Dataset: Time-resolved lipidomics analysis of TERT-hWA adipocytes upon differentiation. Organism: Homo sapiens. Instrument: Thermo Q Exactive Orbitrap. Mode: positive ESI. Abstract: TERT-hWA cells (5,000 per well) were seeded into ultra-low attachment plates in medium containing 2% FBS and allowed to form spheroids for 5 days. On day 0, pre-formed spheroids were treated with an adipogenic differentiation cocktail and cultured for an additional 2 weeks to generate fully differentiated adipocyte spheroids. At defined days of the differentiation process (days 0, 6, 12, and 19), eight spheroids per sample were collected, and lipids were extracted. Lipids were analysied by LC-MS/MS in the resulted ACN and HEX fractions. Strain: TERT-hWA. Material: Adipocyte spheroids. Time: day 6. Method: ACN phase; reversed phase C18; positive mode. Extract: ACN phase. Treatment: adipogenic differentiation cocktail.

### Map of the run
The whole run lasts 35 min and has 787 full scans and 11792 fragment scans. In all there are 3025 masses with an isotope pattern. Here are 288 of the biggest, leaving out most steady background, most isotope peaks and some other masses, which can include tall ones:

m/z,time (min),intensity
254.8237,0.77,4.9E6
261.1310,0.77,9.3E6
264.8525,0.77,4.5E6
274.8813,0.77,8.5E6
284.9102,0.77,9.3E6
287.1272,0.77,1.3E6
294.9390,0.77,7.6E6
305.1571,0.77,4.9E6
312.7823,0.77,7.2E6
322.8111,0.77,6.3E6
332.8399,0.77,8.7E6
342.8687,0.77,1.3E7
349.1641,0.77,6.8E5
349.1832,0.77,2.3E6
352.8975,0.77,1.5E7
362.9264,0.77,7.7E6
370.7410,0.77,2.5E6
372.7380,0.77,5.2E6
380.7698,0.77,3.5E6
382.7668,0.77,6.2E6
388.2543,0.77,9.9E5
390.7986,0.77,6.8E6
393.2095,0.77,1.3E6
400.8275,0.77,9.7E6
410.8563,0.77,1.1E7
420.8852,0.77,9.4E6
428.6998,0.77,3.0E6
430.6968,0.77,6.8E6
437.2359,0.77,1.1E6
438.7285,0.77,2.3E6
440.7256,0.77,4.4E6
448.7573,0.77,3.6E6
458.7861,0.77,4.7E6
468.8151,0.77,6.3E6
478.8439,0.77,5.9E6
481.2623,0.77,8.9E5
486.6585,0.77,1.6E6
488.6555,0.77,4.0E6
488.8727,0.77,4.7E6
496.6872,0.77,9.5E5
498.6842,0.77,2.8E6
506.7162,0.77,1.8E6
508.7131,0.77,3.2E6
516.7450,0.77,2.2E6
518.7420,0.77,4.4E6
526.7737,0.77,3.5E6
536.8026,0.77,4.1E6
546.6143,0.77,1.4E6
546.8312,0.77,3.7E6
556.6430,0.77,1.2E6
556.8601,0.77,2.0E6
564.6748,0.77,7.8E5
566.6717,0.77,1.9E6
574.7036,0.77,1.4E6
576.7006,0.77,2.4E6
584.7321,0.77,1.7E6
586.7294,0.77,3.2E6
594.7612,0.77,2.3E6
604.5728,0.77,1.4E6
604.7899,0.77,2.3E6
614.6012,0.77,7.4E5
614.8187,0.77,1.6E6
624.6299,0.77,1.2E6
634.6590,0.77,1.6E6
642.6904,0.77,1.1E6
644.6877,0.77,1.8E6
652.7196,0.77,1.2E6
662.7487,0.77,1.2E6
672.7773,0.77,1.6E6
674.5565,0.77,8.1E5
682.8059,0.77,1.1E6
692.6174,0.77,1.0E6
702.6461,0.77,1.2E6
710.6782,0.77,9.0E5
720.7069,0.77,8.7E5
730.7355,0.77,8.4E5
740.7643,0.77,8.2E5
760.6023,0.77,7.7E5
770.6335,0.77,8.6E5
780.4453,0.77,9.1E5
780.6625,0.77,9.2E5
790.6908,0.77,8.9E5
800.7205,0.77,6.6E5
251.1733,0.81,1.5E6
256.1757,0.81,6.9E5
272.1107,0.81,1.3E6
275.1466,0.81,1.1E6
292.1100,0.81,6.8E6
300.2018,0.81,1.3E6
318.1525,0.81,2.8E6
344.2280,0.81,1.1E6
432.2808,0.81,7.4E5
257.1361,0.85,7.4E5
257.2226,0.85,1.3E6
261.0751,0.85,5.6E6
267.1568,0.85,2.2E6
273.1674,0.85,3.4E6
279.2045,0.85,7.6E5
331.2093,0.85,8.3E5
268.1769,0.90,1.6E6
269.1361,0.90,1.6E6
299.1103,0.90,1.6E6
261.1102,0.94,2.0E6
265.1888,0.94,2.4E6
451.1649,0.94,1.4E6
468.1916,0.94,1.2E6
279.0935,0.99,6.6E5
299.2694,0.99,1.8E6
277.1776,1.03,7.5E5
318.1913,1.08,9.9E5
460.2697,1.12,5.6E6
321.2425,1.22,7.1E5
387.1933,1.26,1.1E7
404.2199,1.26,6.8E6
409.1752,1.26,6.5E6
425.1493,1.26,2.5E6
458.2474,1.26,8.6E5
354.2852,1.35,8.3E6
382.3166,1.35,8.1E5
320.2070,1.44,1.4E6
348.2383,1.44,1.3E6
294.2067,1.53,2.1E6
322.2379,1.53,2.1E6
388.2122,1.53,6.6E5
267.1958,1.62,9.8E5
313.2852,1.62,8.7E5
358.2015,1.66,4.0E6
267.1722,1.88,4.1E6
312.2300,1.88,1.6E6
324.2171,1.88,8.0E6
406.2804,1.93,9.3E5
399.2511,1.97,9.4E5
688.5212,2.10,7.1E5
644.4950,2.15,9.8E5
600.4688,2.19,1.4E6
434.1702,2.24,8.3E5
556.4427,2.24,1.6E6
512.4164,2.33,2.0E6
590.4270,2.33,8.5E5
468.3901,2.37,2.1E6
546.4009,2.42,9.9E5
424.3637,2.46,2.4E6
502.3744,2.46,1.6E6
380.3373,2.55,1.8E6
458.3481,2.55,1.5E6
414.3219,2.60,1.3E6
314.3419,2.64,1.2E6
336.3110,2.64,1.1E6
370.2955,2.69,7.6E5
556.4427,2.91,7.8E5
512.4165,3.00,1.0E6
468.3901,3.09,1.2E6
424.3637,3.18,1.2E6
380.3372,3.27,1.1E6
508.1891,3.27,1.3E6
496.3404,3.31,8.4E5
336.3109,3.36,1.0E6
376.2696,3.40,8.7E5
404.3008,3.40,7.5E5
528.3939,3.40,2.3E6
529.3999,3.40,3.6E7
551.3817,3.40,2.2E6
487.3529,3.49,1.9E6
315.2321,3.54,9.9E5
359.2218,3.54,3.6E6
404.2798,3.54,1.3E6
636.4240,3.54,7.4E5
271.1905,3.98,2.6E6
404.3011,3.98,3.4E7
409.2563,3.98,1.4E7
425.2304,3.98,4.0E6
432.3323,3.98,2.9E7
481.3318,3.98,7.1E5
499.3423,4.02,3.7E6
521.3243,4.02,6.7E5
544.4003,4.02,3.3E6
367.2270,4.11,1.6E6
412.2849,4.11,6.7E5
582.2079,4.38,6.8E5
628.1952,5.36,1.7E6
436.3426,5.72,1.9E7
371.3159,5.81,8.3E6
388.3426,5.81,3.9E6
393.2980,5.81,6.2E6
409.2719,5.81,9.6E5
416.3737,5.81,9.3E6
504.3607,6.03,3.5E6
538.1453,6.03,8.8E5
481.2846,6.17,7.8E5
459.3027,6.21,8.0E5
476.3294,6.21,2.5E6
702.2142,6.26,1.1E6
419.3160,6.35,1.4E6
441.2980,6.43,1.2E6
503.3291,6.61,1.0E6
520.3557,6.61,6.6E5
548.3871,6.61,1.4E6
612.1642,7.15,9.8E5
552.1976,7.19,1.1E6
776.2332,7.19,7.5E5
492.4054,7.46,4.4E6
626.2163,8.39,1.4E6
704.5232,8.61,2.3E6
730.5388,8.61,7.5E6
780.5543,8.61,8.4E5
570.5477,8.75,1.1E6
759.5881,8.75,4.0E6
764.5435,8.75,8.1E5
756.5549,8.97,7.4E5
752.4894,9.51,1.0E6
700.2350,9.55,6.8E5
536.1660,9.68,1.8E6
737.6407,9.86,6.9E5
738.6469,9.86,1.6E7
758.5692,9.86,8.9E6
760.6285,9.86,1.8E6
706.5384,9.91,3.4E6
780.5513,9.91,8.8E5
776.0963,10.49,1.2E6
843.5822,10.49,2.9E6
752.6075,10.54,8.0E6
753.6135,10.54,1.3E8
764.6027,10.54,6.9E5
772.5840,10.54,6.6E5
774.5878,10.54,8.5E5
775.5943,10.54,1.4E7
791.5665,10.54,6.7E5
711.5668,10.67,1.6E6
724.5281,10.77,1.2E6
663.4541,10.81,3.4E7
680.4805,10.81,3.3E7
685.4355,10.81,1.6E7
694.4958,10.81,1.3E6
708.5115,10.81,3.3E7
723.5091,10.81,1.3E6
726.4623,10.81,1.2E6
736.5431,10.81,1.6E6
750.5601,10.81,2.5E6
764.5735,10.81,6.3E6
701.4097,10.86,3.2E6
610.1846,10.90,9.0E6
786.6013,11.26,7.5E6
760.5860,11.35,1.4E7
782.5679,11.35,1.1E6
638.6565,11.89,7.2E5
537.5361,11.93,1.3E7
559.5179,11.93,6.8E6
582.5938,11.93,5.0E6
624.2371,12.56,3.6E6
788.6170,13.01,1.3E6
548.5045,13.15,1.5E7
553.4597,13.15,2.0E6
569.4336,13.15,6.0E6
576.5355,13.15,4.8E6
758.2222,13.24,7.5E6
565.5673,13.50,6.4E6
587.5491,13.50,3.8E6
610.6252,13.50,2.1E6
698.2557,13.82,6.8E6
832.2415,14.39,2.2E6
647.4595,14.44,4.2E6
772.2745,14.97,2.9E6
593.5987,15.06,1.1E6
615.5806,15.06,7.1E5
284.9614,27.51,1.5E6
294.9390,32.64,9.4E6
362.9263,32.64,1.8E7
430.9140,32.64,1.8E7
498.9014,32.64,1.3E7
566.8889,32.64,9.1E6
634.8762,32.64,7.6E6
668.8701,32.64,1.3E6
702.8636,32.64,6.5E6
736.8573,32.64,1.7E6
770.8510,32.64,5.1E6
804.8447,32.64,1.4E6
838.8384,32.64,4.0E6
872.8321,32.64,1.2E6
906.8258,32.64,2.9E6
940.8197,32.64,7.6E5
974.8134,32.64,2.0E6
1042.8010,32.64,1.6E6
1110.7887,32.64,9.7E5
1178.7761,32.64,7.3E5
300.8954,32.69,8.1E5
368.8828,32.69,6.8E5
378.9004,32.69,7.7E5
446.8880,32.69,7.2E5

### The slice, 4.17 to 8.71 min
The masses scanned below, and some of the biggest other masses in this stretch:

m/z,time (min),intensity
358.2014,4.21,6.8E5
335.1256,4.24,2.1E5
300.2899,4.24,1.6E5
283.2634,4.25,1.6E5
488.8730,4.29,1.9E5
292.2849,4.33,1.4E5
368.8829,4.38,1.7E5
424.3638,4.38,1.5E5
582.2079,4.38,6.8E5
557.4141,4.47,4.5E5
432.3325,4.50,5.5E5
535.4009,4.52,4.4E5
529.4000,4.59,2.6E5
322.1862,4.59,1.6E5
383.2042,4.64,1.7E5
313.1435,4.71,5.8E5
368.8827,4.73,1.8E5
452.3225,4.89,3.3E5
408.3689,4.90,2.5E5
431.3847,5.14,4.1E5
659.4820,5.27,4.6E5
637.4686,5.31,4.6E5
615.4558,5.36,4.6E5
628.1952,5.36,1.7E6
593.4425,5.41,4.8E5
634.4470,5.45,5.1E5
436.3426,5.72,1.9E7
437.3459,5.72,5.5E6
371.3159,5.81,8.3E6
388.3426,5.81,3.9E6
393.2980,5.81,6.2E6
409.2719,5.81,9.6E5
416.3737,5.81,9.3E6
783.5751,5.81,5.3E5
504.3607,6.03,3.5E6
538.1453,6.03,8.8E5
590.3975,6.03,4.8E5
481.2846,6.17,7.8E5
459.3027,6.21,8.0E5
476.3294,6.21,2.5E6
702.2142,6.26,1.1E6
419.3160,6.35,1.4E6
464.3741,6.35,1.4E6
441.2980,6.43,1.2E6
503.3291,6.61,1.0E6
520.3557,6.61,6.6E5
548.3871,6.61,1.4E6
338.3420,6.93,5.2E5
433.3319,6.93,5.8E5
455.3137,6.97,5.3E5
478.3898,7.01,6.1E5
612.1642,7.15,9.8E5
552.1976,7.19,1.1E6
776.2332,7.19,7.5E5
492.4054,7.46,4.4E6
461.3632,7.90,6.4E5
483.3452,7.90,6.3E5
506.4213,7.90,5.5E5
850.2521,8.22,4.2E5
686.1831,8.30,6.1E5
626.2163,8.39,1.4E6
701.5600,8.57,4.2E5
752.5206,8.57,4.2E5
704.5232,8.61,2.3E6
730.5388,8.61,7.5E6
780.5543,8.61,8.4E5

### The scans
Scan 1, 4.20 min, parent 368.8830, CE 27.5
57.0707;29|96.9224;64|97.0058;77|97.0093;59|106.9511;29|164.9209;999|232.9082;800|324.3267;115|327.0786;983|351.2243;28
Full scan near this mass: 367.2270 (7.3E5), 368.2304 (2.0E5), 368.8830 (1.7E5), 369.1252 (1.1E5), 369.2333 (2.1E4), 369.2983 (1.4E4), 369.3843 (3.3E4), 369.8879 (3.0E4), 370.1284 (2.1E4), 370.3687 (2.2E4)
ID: Reads as inorganic or metal-containing ion. Confidence 0.80. The spectrum may be mixed.

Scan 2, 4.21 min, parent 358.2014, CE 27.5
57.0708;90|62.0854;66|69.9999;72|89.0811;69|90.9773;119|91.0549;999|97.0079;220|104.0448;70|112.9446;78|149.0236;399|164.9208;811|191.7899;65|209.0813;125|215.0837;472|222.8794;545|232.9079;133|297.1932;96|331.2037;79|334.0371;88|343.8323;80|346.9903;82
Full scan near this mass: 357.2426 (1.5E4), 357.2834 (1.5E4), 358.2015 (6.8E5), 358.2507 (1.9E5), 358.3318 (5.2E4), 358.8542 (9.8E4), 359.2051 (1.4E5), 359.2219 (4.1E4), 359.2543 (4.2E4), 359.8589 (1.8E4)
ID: Ion formula probably C21H28NO4+. This scan alone may not settle the call. Some main peaks are unassigned, so the spectrum may be mixed.

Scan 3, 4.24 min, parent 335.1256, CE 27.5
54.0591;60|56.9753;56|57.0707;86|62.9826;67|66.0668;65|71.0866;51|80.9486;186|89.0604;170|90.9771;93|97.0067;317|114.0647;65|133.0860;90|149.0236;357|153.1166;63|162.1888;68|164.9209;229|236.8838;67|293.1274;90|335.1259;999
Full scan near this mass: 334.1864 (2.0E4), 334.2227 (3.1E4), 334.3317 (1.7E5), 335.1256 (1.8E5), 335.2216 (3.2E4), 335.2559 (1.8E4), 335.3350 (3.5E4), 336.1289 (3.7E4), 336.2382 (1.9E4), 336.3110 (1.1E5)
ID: Ion formula C19H20NaO4+; adduct and structure open. This ion alone may not settle the call.

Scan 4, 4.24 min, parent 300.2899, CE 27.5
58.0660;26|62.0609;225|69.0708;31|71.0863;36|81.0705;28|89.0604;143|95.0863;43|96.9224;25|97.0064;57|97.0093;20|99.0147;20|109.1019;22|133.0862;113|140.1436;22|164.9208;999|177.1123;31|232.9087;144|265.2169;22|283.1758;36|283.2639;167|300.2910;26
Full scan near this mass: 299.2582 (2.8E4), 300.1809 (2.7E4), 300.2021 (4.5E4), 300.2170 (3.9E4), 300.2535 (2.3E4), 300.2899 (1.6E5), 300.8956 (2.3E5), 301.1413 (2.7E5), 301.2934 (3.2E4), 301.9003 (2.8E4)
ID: Ion formula probably C18H38NO2+. Some main peaks are unassigned, so the spectrum may be mixed.

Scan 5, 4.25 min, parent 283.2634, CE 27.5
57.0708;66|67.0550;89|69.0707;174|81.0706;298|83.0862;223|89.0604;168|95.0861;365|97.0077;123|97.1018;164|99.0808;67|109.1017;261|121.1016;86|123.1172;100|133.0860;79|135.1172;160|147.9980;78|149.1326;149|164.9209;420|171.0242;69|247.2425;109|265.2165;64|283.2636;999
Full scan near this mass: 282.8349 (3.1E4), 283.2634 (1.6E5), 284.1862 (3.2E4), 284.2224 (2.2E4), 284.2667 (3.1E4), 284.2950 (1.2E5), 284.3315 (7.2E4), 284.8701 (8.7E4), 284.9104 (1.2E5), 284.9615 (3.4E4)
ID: C18H35O2+; most likely C18H34O2 as [M+H]+. No structure assigned. Confidence 0.78.
Annotated peaks:
  57.0708 C4H9+
  67.0550 C5H7+
  69.0707 C5H9+
  81.0706 C6H9+
  83.0862 C6H11+
  95.0861 C7H11+
  97.1018 C7H13+
  99.0808 C6H11O+
  109.1017 C8H13+
  121.1016 C9H13+
  123.1172 C9H15+
  135.1172 C10H15+
  149.1326 C11H17+
  247.2425 C18H31+ (loss of 2 H2O)
  283.2636 C18H35O2+ (precursor)

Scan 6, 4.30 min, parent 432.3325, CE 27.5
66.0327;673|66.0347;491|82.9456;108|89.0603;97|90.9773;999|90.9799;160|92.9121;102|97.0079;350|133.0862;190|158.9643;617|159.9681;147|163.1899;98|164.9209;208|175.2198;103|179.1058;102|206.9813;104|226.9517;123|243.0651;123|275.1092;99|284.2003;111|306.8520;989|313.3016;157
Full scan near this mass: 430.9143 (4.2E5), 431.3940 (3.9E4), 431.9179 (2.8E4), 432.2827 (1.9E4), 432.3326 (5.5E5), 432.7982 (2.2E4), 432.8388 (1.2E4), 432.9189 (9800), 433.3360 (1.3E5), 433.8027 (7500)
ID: Fragments with one fitting formula: 133.0862 C6H13O3+, 89.0603 C4H9O2+. Possible markers: 133.0862 (polyethylene glycol unit). No formula scored well. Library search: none.

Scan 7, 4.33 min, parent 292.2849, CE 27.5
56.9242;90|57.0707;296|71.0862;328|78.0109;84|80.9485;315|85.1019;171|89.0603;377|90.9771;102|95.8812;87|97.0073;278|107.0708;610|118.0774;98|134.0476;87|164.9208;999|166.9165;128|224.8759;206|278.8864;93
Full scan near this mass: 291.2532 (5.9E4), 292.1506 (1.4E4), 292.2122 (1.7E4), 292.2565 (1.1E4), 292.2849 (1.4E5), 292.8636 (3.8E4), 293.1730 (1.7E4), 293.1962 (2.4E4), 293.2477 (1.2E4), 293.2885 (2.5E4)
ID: C16H38NO3+; most likely C16H34O3 as [M+NH4]+. No structure assigned.

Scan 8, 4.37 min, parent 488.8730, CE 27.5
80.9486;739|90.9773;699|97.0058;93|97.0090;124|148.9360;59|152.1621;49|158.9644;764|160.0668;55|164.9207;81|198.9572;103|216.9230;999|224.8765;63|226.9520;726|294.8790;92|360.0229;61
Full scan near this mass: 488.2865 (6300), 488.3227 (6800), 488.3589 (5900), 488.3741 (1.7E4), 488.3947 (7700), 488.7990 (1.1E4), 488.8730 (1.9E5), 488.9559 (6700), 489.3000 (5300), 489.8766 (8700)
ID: Reads as inorganic or metal-containing ion. Confidence 0.80.

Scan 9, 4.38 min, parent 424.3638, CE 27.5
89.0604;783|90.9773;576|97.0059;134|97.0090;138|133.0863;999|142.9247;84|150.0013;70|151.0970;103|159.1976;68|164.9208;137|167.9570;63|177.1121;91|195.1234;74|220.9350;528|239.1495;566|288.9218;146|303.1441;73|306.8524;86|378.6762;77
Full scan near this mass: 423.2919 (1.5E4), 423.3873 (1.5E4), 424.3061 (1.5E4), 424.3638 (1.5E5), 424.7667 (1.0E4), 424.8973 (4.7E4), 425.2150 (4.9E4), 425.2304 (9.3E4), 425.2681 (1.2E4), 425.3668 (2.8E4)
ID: Tentatively Laureth-5, CCCCCCCCCCCCOCCOCCOCCOCCOCCO or a related isomer (C22H46O6, [M+NH4]+). Confidence 0.59. Likely class: Organooxygen compounds.
Annotated peaks:
  151.0970 C6H15O4+
  195.1234 C8H19O5+
  239.1495 C10H23O6+

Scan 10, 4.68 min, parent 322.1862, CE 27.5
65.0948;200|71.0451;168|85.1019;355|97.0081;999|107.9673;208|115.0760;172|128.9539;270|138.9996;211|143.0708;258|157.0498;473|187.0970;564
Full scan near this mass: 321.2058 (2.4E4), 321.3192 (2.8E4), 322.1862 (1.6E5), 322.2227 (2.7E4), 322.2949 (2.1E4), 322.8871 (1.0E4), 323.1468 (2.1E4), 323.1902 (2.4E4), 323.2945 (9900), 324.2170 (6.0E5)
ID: Fragments with one fitting formula: 143.0708 C7H11O3+, 115.0760 C6H11O2+. No formula scored well. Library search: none.

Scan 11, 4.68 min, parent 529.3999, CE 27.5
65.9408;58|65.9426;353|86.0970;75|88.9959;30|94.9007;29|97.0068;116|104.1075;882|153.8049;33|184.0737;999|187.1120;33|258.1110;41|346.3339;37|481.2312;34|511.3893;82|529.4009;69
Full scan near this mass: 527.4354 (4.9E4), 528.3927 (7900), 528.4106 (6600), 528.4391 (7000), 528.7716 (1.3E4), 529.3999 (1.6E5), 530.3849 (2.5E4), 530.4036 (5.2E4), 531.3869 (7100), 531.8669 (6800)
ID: Fragments with one fitting formula: 104.1075 C5H14NO+, 86.0970 C5H12N+. Possible markers: 104.1075 (choline). No formula scored well. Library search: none.

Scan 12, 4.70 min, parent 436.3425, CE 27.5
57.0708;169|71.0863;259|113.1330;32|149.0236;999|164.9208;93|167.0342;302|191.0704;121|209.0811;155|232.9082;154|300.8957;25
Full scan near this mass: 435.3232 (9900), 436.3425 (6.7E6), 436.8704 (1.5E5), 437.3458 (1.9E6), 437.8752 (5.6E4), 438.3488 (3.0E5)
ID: C26H46NO4+; most likely C26H42O4 as [M+NH4]+. No structure assigned. Confidence 0.90. Likely class: Benzene and substituted derivatives.
Structure candidates for C26H42O4 [M+NH4]+, most likely first:
  Dinonyl phthalate, CCCCCCCCCOC(=O)c1ccccc1C(=O)OCCCCCCCCC (0.11)
  Octyl decyl phthalate, CCCCCCCCCCOC(=O)c1ccccc1C(=O)OCCCCCCCC (0.05)
  1-O-heptyl 2-O-undecyl benzene-1,2-dicarboxylate, CCCCCCCCCCCOC(=O)c1ccccc1C(=O)OCCCCCCC (0.04)
  bis(2-ethylheptyl) benzene-1,2-dicarboxylate, CCCCCC(CC)COC(=O)c1ccccc1C(=O)OCC(CC)CCCCC (0.03)
  other (0.77)
Annotated peaks:
  57.0708 C4H9+
  71.0863 C5H11+
  149.0236 C8H5O3+
  167.0342 C8H7O4+
  191.0704 C11H11O3+
  209.0811 C11H13O4+

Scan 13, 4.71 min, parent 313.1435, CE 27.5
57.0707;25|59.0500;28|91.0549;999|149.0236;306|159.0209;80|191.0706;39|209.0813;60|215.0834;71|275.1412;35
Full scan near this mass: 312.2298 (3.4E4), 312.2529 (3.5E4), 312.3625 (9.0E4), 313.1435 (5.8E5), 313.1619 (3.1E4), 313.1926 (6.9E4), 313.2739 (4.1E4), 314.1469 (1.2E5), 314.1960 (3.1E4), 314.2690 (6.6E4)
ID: Likely Benzyl butyl phthalate, CCCCOC(=O)c1ccccc1C(=O)OCc1ccccc1 or a close isomer (C19H20O4, [M+H]+). Confidence 0.83. Likely class: Benzene and substituted derivatives.
Annotated peaks:
  91.0549 C7H7+
  149.0236 C8H5O3+
  209.0813 C11H13O4+

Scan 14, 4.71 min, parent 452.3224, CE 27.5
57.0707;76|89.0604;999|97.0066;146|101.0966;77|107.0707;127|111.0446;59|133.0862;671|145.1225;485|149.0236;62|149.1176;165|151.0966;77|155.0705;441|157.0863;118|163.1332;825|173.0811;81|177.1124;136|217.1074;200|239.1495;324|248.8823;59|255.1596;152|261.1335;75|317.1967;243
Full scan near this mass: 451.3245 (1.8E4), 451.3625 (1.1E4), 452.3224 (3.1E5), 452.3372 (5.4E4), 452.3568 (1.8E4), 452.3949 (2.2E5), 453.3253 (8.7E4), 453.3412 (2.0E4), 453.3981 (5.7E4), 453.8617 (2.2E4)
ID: Likely Bis[2-(2-butoxyethoxy)ethyl] hexandioate, CCCCOCCOCCOC(=O)CCCCC(=O)OCCOCCOCCCC (C22H42O8, [M+NH4]+). Confidence 0.71.
Structure candidates for C22H42O8 [M+NH4]+, most likely first:
  Bis[2-(2-butoxyethoxy)ethyl] hexandioate, CCCCOCCOCCOC(=O)CCCCC(=O)OCCOCCOCCCC (0.71)
  other (0.29)
Annotated peaks:
  57.0707 C4H9+
  89.0604 C4H9O2+
  101.0966 C6H13O+
  107.0707 C4H11O3+
  111.0446 C6H7O2+
  133.0862 C6H13O3+
  145.1225 C8H17O2+
  149.0236 C8H5O3+
  149.1176 C7H17O3+
  151.0966 C6H15O4+
  155.0705 C8H11O3+
  157.0863 C8H13O3+
  163.1332 C8H19O3+
  173.0811 C8H13O4+
  177.1124 C8H17O4+
  217.1074 C10H17O5+
  239.1495 C10H23O6+

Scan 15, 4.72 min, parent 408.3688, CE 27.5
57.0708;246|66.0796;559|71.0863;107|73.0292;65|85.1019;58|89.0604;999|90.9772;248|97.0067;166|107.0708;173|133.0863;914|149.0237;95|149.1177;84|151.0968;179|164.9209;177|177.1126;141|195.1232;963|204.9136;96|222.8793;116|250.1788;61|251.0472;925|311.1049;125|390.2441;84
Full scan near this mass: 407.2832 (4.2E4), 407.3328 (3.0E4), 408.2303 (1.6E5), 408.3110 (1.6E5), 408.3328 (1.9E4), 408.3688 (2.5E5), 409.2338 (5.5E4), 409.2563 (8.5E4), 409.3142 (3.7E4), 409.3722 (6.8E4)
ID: Ion formula probably C22H50NO5+. Confidence 0.64. The spectrum may be mixed.
Structure candidates for C22H46O5 [M+NH4]+, most likely first:
  2-[2-[2-(2-tetradecoxyethoxy)ethoxy]ethoxy]ethanol, CCCCCCCCCCCCCCOCCOCCOCCOCCO (0.39)
  CCCCCCCCCCCCC(C)OCCOCCOCCOCCO (in silico) (0.03)
  other (0.58)
Annotated peaks:
  57.0708 C4H9+
  71.0863 C5H11+
  73.0292 C3H5O2+
  85.1019 C6H13+
  107.0708 C4H11O3+
  149.1177 C7H17O3+
  151.0968 C6H15O4+
  195.1232 C8H19O5+

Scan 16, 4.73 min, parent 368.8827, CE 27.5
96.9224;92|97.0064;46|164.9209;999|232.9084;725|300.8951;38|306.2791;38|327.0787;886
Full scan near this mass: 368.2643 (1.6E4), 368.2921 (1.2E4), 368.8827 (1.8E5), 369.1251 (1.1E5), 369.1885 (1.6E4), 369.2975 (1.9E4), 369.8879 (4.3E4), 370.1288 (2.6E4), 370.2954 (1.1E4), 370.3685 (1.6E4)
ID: Reads as inorganic or metal-containing ion. Confidence 0.80. The spectrum may be mixed.

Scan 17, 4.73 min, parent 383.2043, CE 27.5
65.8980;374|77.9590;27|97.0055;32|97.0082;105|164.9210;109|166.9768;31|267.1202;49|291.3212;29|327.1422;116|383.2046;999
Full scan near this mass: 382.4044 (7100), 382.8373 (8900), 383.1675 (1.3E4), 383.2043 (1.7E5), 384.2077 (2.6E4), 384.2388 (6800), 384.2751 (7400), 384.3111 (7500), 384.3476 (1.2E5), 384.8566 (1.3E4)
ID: Ion formula probably C18H32NaO7+. This scan alone may not settle the call.

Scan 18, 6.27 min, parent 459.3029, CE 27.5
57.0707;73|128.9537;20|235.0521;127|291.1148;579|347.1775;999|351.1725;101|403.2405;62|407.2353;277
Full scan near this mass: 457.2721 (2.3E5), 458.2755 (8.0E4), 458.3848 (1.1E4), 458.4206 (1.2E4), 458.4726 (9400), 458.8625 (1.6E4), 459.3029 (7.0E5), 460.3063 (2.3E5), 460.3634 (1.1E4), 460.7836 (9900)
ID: [M+H]+ of C28H43O3P; best candidate, uncertain: bis(2,4-ditert-butylphenyl) hydrogen phosphite, CC(C)(C)c1ccc(OP(O)Oc2ccc(C(C)(C)C)cc2C(C)(C)C)c(C(C)(C)C)c1. Confidence 0.60. Likely class: Benzene and substituted derivatives.
Structure candidates for C28H43O3P [M+H]+, most likely first:
  bis(2,4-ditert-butylphenyl) hydrogen phosphite, CC(C)(C)c1ccc(OP(O)Oc2ccc(C(C)(C)C)cc2C(C)(C)C)c(C(C)(C)C)c1 (0.60)
  other (0.40)
Annotated peaks:
  57.0707 C4H9+
  235.0521 C12H12O3P+
  291.1148 C16H20O3P+
  347.1775 C20H28O3P+
  403.2405 C24H36O3P+ (loss of C4H8)

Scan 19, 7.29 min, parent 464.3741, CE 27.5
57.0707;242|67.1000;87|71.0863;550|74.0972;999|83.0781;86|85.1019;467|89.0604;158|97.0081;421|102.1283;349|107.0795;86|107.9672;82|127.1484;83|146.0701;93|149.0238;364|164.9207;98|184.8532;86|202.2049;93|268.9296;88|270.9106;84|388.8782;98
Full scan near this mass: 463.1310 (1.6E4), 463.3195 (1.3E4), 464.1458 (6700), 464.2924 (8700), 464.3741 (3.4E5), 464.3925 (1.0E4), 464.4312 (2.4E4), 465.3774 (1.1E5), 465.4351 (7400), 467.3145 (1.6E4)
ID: Ion formula probably C28H50NO4+. Confidence 0.81.
Annotated peaks:
  57.0707 C4H9+
  71.0863 C5H11+
  85.1019 C6H13+
  127.1484 C9H19+
  149.0238 C8H5O3+

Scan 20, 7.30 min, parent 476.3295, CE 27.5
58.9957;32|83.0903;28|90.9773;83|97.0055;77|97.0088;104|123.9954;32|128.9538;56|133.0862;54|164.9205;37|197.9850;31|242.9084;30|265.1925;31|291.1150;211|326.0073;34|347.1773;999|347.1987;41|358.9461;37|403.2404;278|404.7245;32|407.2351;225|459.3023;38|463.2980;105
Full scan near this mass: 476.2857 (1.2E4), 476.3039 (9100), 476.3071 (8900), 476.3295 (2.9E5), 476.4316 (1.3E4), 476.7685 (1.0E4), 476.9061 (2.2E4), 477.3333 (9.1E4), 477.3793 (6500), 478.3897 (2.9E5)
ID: This mass peaks at the same time as that of scan 18, and together they fit one molecule, C28H43O3P, as [M+H]+ there and [M+NH4]+ here. [M+NH4]+ of C28H43O3P; best candidate, uncertain: bis(2,4-ditert-butylphenyl) hydrogen phosphite, CC(C)(C)c1ccc(OP(O)Oc2ccc(C(C)(C)C)cc2C(C)(C)C)c(C(C)(C)C)c1. Confidence 0.55. Likely class: Benzene and substituted derivatives.
Structure candidates for C28H43O3P [M+NH4]+, most likely first:
  bis(2,4-ditert-butylphenyl) hydrogen phosphite, CC(C)(C)c1ccc(OP(O)Oc2ccc(C(C)(C)C)cc2C(C)(C)C)c(C(C)(C)C)c1 (0.55)
  other (0.45)
Annotated peaks:
  97.0055 CH6O3P+
  291.1150 C16H20O3P+
  347.1773 C20H28O3P+
  403.2404 C24H36O3P+ (loss of C4H11N)

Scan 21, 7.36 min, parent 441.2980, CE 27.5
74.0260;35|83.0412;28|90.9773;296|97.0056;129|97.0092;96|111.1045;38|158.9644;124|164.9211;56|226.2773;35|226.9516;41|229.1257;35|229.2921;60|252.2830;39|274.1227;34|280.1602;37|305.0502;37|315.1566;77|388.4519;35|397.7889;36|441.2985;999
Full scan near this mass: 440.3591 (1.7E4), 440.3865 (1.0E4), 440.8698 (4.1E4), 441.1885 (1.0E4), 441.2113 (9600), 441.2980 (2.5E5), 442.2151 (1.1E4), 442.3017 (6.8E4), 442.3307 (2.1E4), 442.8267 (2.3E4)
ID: Ion formula C26H42NaO4+; adduct and structure open.

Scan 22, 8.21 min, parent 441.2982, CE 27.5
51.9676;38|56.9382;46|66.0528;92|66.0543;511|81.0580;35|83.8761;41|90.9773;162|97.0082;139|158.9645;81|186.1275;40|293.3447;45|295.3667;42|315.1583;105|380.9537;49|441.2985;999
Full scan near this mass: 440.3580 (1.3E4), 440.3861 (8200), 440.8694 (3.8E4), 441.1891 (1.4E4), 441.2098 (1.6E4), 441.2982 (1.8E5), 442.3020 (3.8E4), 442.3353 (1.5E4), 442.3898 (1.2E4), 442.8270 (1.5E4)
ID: Ion formula C26H42NaO4+; adduct and structure open. This scan alone may not settle the call.

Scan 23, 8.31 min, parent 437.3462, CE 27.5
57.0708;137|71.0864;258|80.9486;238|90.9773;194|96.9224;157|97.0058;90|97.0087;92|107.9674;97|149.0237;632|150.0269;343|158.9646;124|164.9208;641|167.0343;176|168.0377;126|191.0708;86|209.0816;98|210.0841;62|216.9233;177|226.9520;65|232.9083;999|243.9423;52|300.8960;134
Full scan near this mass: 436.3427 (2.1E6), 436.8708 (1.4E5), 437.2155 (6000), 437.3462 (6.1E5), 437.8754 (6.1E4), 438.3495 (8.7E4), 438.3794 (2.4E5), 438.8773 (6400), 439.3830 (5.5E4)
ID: Ion formula C26H46NO4+; adduct and structure open. The selected precursor is its M+1 isotope peak.

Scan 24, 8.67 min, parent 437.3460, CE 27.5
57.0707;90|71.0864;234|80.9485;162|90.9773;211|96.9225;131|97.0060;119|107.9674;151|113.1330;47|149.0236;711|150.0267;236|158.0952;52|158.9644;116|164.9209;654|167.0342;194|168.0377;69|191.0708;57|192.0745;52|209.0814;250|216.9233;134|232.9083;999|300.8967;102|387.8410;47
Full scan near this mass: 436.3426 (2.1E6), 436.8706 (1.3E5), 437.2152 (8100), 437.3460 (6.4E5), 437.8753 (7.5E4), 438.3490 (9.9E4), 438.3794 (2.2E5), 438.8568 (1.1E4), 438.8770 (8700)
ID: Ion formula C26H46NO4+; adduct and structure open. The selected precursor is its M+1 isotope peak.

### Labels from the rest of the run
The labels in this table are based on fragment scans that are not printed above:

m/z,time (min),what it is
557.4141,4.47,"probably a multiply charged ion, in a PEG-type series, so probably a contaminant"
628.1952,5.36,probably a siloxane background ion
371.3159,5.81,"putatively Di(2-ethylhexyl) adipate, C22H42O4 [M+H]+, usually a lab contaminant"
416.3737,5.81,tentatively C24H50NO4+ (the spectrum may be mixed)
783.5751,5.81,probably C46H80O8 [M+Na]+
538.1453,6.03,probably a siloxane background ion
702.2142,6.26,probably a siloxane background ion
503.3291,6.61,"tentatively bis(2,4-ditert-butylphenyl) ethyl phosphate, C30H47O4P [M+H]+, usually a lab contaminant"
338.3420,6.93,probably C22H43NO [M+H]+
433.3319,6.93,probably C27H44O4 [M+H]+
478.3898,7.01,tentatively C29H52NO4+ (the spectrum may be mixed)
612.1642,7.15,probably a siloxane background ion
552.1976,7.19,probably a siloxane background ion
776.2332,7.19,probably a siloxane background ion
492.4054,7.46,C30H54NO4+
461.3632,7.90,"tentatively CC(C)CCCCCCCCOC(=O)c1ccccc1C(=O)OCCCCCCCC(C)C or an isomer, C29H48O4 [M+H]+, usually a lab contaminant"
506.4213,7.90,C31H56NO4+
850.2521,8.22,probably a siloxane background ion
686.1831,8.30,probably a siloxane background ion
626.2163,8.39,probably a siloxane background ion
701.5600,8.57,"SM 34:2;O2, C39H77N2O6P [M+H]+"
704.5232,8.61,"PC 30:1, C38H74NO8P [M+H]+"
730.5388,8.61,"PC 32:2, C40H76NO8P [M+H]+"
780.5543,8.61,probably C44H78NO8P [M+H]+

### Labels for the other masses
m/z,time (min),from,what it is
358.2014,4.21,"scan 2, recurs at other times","tentatively C21H28NO4+ (the spectrum may be mixed) (perhaps background, or a peak's tail)"
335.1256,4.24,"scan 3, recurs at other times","probably C19H20NaO4+ (perhaps background, or a peak's tail)"
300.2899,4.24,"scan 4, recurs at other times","tentatively C18H38NO2+ (the spectrum may be mixed) (perhaps background, or a peak's tail)"
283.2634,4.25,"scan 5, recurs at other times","probably C18H34O2 [M+H]+ (perhaps background, or a peak's tail)"
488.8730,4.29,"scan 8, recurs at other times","probably an inorganic or metal-containing ion (perhaps background, or a peak's tail)"
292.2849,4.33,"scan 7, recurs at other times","probably C16H34O3 [M+NH4]+ (perhaps background, or a peak's tail)"
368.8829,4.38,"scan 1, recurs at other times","probably an inorganic or metal-containing ion (perhaps background, or a peak's tail)"
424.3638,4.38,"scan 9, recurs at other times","tentatively Laureth-5 or an isomer, C22H46O6 [M+NH4]+, usually a lab contaminant (perhaps background, or a peak's tail)"
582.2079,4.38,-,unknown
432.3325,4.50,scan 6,unknown
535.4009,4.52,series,"likely a PEG-type polymer or detergent, one of a series 44.026 Da apart in neutral mass"
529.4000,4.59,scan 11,unknown
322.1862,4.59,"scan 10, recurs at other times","unknown (perhaps background, or a peak's tail)"
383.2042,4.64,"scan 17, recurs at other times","tentatively C18H32NaO7+ (perhaps background, or a peak's tail)"
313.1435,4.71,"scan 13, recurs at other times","likely Benzyl butyl phthalate or an isomer, C19H20O4 [M+H]+, usually a lab contaminant (perhaps background, or a peak's tail)"
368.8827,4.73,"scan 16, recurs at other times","probably an inorganic or metal-containing ion (perhaps background, or a peak's tail)"
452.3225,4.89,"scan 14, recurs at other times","likely Bis[2-(2-butoxyethoxy)ethyl] hexandioate, C22H42O8 [M+NH4]+, usually a lab contaminant (perhaps background, or a peak's tail)"
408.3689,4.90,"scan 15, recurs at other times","tentatively C22H50NO5+ (the spectrum may be mixed) (perhaps background, or a peak's tail)"
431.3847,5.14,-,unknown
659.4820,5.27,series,"likely a PEG-type polymer or detergent, one of a series 44.026 Da apart in neutral mass"
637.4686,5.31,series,"likely a PEG-type polymer or detergent, one of a series 44.026 Da apart in neutral mass"
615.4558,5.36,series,"likely a PEG-type polymer or detergent, one of a series 44.026 Da apart in neutral mass"
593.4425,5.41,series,"likely a PEG-type polymer or detergent, one of a series 44.026 Da apart in neutral mass"
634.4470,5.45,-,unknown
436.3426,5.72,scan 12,probably C26H42O4 [M+NH4]+
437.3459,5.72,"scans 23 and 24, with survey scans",probably an isotope peak of 436.3426
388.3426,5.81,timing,"probably [M+NH4]+ of the molecule that gives 371.3159 (putatively Di(2-ethylhexyl) adipate), usually a lab contaminant"
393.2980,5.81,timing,"probably [M+Na]+ of the molecule that gives 371.3159 (putatively Di(2-ethylhexyl) adipate), usually a lab contaminant"
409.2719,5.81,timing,"probably [M+K]+ of the molecule that gives 371.3159 (putatively Di(2-ethylhexyl) adipate), usually a lab contaminant"
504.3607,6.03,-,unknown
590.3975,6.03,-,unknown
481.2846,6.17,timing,"probably [M+Na]+ of the molecule that gives 476.3294 (C28H43O3P), usually a lab contaminant"
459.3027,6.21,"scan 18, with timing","probably [M+H]+ of the molecule that gives 476.3294 (C28H43O3P), usually a lab contaminant"
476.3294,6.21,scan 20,"tentatively bis(2,4-ditert-butylphenyl) hydrogen phosphite, C28H43O3P [M+NH4]+, usually a lab contaminant"
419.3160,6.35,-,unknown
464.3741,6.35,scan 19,tentatively C28H50NO4+
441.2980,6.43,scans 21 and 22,probably C26H42NaO4+
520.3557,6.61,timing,"probably [M+NH4]+ of the molecule that gives 503.3291 (tentatively bis(2,4-ditert-butylphenyl) ethyl phosphate), usually a lab contaminant"
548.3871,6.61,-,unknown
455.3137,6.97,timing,probably [M+Na]+ of the molecule that gives 433.3319 (C27H44O4)
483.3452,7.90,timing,"probably [M+Na]+ of the molecule that gives 461.3632 (C29H48O4), usually a lab contaminant"
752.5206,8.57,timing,probably [M+Na]+ of the molecule that gives 730.5388 (PC 32:2)

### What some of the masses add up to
- At 5.81 min, 4 masses probably come from one molecule, putatively Di(2-ethylhexyl) adipate (C22H42O4), usually a lab contaminant: 371.3159 [M+H]+, 393.2980 [M+Na]+, 388.3426 [M+NH4]+ and 409.2719 [M+K]+.
- At 6.21 min, 3 masses probably come from one molecule, tentatively bis(2,4-ditert-butylphenyl) hydrogen phosphite (C28H43O3P), usually a lab contaminant: 476.3294 [M+NH4]+, 459.3027 [M+H]+ and 481.2846 [M+Na]+.
- At 6.61 min, 2 masses probably come from one molecule, tentatively bis(2,4-ditert-butylphenyl) ethyl phosphate (C30H47O4P), usually a lab contaminant: 503.3291 [M+H]+ and 520.3557 [M+NH4]+.
- At 6.93 min, 2 masses probably come from one molecule, C27H44O4: 433.3319 [M+H]+ and 455.3137 [M+Na]+.
- At 7.90 min, 2 masses probably come from one molecule, tentatively CC(C)CCCCCCCCOC(=O)c1ccccc1C(=O)OCCCCCCCC(C)C or an isomer (C29H48O4), usually a lab contaminant: 461.3632 [M+H]+ and 483.3452 [M+Na]+.
- At 8.61 min, 2 masses probably come from one molecule, PC 32:2 (C40H76NO8P): 730.5388 [M+H]+ and 752.5206 [M+Na]+.